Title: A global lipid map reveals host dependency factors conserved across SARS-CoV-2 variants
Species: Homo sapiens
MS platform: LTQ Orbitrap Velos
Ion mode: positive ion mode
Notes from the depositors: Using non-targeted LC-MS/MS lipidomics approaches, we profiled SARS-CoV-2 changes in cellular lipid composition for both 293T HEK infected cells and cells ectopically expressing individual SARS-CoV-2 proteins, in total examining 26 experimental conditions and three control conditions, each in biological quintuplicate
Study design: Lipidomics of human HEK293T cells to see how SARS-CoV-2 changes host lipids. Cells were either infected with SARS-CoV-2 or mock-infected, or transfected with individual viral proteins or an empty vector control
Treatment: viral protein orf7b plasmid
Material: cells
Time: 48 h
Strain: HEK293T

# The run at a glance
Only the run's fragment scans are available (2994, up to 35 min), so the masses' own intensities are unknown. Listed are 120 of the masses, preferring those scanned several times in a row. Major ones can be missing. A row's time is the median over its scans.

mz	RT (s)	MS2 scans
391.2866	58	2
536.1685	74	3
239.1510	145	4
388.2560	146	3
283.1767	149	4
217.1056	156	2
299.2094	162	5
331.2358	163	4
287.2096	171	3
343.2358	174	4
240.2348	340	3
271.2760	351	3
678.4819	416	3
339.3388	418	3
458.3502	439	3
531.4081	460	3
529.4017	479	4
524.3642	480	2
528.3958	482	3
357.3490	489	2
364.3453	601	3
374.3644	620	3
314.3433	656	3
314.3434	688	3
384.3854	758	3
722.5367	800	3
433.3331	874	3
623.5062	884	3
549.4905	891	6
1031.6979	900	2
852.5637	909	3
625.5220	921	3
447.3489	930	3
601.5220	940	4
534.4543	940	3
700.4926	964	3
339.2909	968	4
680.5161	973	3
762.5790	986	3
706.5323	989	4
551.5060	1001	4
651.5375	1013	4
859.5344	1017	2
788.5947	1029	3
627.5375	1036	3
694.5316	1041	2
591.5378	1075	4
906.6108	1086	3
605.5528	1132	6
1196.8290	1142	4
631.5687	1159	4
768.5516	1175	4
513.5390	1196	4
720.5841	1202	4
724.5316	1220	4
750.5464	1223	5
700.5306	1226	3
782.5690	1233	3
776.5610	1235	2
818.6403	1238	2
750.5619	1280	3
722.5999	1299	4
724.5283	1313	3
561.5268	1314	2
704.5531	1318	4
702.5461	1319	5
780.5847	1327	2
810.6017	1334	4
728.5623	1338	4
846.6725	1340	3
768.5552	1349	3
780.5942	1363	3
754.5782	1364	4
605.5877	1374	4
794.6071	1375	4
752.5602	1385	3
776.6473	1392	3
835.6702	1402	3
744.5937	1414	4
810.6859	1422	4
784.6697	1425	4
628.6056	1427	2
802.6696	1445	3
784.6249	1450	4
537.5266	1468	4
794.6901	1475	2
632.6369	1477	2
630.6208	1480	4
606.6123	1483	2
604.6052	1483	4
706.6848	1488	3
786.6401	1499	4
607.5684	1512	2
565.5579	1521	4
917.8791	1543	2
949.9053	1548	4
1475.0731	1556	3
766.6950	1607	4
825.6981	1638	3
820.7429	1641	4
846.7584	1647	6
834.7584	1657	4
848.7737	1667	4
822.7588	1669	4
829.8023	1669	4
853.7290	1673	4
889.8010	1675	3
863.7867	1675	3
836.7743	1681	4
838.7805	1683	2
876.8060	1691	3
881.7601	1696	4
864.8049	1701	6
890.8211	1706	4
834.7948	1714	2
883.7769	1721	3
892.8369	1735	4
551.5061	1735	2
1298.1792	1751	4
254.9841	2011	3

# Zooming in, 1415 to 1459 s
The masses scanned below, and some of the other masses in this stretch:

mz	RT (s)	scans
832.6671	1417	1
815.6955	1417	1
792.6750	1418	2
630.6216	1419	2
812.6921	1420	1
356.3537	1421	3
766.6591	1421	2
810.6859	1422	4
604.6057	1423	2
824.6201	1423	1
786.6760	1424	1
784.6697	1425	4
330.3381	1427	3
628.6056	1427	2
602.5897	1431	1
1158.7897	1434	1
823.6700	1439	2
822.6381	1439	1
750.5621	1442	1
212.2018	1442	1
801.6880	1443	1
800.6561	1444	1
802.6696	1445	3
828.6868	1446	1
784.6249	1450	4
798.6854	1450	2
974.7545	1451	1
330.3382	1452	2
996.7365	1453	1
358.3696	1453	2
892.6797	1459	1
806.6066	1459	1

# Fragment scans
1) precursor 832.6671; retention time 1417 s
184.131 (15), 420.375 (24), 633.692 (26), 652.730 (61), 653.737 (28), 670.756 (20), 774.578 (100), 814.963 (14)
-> Best ion formula, uncertain: C48H91NNaO8+. This ion alone may not settle the call.

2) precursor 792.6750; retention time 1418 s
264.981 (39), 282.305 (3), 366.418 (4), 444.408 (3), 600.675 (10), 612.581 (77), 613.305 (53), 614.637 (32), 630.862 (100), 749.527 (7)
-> Composition C48H90NO7+; not identified further. A better scan would help confirm this. Some main peaks are unassigned, so the spectrum may be mixed.

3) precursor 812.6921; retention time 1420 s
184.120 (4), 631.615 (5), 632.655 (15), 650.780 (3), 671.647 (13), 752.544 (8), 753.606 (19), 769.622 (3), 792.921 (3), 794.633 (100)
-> Best ion formula, uncertain: C48H92NO8+. The selected precursor is its M+2 isotope peak.

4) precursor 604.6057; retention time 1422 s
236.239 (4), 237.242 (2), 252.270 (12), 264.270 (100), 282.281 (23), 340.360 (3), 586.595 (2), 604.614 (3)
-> Composition C40H78NO2+; not identified further.
Peaks:
252.270 = C17H34N+
264.270 = C18H34N+
282.281 = C18H36NO+

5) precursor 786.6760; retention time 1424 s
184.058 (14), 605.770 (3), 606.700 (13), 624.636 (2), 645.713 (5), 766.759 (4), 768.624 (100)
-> Best ion formula, uncertain: C46H90NO8+. The selected precursor is its M+2 isotope peak.

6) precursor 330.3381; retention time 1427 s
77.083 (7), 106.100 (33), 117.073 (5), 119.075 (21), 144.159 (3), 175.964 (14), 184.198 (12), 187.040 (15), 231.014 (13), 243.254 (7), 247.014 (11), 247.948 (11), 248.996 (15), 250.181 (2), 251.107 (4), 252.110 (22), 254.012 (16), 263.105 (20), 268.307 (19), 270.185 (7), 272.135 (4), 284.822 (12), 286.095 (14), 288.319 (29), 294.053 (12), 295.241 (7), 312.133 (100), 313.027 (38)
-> Best ion formula, uncertain: C20H44NO2+. Some main peaks are unassigned, so the spectrum may be mixed.

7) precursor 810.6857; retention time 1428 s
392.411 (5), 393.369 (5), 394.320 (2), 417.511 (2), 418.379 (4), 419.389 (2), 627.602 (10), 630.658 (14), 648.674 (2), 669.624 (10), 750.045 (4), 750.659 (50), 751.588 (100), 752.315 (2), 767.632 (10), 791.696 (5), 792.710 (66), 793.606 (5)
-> Composition C48H92NO8+; not identified further. A better scan would help confirm this.

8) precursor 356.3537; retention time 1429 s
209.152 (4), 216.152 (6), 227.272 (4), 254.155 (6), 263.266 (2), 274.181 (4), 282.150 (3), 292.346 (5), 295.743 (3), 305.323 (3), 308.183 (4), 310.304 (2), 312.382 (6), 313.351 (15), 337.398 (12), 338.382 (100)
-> Composition C22H46NO2+; not identified further. Some main peaks are unassigned, so the spectrum may be mixed.

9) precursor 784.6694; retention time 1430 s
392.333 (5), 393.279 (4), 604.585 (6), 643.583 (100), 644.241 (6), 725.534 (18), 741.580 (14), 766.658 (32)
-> Best ion formula, uncertain: C46H90NO8+.

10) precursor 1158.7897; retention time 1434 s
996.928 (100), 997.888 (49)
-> Best ion formula, uncertain: C60H113NNaO18+. This ion alone may not settle the call.

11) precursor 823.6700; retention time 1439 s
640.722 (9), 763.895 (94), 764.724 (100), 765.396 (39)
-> Composition C46H93N2NaO6P+; not identified further. A better scan would help confirm this. Some main peaks are unassigned, so the spectrum may be mixed.

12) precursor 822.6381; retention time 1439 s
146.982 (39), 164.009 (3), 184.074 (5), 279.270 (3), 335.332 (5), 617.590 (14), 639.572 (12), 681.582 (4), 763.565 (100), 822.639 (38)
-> C46H90NNaO7P+; most likely C46H90NO7P as [M+Na]+. No structure assigned.
Peaks:
146.982 = C2H5NaO4P+
335.332 = C23H43O+
639.572 = C41H76NaO3+
763.565 = C43H81NaO7P+ loss of C3H9N
822.639 = C46H90NNaO7P+ precursor

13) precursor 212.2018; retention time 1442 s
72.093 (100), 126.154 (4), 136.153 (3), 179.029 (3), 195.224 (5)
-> Best ion formula, uncertain: C13H26NO+.

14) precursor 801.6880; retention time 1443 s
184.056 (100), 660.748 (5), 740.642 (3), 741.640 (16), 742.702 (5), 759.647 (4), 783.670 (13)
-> Best ion formula, uncertain: C46H94N2O6P+. A better scan would help confirm this. Some main peaks are unassigned, so the spectrum may be mixed.

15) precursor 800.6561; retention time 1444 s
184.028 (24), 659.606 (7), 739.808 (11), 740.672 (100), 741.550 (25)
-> Elutes with scan 12, and the two masses fit one molecule, C46H90NO7P, as [M+Na]+ there and [M+H]+ here. A weak lead: PC O-38:2, C46H90NO7P, [M+H]+.

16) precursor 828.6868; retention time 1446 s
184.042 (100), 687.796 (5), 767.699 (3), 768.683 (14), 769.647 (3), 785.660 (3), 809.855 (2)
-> Best ion formula, uncertain: C48H95NO7P+. A better scan would help confirm this. Some main peaks are unassigned, so the spectrum may be mixed.

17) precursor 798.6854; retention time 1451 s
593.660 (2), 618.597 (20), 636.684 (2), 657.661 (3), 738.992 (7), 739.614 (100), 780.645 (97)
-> Best ion formula, uncertain: C47H92NO8+. A better scan would help confirm this.
Peaks:
739.614 = C44H83O8+ loss of C3H9N

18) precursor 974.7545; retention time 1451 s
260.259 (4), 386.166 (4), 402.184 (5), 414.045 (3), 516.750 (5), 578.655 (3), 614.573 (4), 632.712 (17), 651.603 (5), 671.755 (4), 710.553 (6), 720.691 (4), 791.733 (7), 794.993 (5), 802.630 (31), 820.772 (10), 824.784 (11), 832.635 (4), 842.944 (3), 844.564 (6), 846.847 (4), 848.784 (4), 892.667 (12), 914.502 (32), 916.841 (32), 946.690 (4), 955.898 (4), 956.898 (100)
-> Best ion formula, uncertain: C54H104NO13+. A better scan would help confirm this.

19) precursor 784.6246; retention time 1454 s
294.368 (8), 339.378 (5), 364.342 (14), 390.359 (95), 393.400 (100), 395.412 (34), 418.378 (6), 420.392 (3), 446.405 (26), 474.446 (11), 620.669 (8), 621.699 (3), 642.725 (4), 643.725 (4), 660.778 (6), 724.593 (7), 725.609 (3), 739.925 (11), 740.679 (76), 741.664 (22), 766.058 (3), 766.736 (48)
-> Best ion formula, uncertain: C45H87NO7P+.

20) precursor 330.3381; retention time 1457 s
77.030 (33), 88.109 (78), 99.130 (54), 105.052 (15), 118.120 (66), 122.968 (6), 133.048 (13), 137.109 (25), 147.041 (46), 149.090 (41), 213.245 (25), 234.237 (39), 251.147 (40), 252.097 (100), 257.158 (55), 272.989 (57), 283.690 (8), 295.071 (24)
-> Best ion formula, uncertain: C20H44NO2+. Some main peaks are unassigned, so the spectrum may be mixed.

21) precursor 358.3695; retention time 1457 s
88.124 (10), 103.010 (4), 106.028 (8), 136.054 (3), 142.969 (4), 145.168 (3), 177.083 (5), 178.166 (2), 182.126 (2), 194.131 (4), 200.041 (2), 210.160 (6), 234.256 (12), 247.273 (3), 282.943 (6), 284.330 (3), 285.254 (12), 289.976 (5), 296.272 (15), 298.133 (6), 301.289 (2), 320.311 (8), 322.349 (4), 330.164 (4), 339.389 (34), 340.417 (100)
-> Best ion formula, uncertain: C22H48NO2+.

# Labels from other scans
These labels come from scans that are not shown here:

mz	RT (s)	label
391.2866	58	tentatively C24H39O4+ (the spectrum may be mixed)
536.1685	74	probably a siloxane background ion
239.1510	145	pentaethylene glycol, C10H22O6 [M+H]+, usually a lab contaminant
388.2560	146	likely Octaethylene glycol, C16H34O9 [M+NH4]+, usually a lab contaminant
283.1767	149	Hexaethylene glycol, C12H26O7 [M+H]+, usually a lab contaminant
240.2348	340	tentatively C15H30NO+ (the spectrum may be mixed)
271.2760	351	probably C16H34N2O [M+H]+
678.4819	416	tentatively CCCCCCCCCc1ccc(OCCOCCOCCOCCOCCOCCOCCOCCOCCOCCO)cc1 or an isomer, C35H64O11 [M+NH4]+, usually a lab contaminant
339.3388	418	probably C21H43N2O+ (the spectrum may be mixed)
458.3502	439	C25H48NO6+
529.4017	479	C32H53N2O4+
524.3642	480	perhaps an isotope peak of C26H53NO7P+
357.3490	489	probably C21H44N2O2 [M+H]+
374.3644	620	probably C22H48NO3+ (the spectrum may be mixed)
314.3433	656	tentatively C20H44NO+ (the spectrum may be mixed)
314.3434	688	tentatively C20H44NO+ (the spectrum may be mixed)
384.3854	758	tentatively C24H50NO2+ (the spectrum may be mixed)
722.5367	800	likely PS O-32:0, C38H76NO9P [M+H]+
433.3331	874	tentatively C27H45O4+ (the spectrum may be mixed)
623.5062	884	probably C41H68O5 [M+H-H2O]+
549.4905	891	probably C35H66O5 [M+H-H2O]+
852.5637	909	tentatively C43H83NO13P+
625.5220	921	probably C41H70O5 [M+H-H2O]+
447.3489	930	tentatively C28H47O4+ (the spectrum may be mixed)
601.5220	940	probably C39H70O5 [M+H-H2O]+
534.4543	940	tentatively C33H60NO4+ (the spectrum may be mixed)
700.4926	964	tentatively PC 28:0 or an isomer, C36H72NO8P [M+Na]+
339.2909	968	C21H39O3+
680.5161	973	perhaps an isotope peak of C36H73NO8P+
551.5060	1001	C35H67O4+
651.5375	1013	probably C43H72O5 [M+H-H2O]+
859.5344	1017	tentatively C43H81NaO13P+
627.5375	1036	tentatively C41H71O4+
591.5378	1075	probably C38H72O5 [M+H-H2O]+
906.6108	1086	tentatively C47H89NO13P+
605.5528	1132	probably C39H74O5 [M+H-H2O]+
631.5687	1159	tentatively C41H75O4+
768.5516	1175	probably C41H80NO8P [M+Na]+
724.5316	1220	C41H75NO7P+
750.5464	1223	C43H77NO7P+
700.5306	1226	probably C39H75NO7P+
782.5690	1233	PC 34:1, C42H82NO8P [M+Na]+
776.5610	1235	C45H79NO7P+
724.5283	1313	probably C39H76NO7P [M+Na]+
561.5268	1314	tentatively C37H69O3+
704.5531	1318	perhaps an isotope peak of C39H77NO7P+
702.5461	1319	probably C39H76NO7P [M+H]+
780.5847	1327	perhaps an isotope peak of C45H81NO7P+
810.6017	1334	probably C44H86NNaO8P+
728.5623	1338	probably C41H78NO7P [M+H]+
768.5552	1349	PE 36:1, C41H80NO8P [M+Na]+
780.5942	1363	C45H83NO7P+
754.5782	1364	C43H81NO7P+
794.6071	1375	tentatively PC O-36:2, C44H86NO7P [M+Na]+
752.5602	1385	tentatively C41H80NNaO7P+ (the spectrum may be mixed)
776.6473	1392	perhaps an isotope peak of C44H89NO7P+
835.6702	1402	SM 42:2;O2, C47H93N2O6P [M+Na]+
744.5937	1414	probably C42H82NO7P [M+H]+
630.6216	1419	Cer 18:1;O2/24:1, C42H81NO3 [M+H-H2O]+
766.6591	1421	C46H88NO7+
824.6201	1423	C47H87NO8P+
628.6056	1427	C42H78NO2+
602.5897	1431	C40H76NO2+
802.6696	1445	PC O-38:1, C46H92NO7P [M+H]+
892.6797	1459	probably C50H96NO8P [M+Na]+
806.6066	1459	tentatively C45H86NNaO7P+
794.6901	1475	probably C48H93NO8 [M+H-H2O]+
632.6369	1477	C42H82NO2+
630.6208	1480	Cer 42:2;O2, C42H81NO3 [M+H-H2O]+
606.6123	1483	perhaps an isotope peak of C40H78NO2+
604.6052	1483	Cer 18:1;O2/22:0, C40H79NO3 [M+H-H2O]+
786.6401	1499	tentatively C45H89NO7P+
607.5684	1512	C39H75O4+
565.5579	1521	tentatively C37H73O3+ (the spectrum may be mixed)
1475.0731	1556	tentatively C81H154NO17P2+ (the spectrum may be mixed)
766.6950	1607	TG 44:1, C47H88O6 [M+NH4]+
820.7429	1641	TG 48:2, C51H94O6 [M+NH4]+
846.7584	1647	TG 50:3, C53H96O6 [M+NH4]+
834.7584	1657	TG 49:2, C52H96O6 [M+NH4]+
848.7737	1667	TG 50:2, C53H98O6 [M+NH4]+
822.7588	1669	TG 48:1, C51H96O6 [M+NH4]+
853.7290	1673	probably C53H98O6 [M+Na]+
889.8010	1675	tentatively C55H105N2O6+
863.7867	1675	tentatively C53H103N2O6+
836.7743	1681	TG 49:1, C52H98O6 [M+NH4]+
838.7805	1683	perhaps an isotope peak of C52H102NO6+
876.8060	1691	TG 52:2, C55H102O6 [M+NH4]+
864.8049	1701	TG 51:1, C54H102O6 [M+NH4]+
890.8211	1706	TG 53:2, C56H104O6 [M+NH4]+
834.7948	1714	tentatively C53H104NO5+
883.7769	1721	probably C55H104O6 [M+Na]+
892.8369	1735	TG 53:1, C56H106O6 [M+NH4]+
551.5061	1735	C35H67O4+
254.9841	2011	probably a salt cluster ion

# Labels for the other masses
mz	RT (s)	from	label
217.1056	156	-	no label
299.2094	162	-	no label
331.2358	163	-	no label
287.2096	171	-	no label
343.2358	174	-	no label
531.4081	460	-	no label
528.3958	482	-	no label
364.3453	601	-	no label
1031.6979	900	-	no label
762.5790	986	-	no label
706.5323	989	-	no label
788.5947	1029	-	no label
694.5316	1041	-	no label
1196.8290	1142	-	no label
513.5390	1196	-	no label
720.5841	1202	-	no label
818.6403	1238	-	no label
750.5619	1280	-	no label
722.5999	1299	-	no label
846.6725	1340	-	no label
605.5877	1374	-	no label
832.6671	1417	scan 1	tentatively C48H91NNaO8+
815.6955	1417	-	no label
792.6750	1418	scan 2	probably C48H90NO7+ (the spectrum may be mixed)
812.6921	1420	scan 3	perhaps an isotope peak of C48H92NO8+
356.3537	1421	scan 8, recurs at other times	probably C22H46NO2+ (the spectrum may be mixed) (perhaps background, or a peak's tail)
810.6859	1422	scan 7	probably C48H92NO8+
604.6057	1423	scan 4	C40H78NO2+
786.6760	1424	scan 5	perhaps an isotope peak of C46H90NO8+
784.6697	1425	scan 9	tentatively C46H90NO8+
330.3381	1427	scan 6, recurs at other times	tentatively C20H44NO2+ (the spectrum may be mixed) (perhaps background, or a peak's tail)
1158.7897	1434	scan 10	tentatively C60H113NNaO18+
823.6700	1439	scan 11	probably C46H93N2NaO6P+ (the spectrum may be mixed)
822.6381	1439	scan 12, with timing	probably [M+Na]+ of the molecule that gives 800.6561 (tentatively PC O-38:2)
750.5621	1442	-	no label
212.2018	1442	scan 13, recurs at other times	tentatively C13H26NO+ (perhaps background, or a peak's tail)
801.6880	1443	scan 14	tentatively C46H94N2O6P+ (the spectrum may be mixed)
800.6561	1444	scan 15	tentatively PC O-38:2, C46H90NO7P [M+H]+
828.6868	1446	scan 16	tentatively C48H95NO7P+ (the spectrum may be mixed)
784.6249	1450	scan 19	tentatively C45H87NO7P+
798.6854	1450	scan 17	tentatively C47H92NO8+
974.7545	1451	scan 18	tentatively C54H104NO13+
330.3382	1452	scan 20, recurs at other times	tentatively C20H44NO2+ (the spectrum may be mixed) (perhaps background, or a peak's tail)
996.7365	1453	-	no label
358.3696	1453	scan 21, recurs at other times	tentatively C22H48NO2+ (perhaps background, or a peak's tail)
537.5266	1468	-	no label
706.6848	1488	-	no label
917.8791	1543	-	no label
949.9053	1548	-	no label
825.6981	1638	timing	probably [M+Na]+ of the molecule that gives 820.7429 (TG 48:2)
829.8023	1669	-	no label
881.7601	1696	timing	probably [M+Na]+ of the molecule that gives 876.8060 (TG 52:2)
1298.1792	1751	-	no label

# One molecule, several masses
- At 1444 s, 2 masses probably come from one molecule, tentatively PC O-38:2 (C46H90NO7P): 800.6561 [M+H]+ and 822.6381 [M+Na]+.
- At 1641 s, 2 masses probably come from one molecule, TG 48:2 (C51H94O6): 820.7429 [M+NH4]+ and 825.6981 [M+Na]+.
- At 1691 s, 2 masses probably come from one molecule, TG 52:2 (C55H102O6): 876.8060 [M+NH4]+ and 881.7601 [M+Na]+.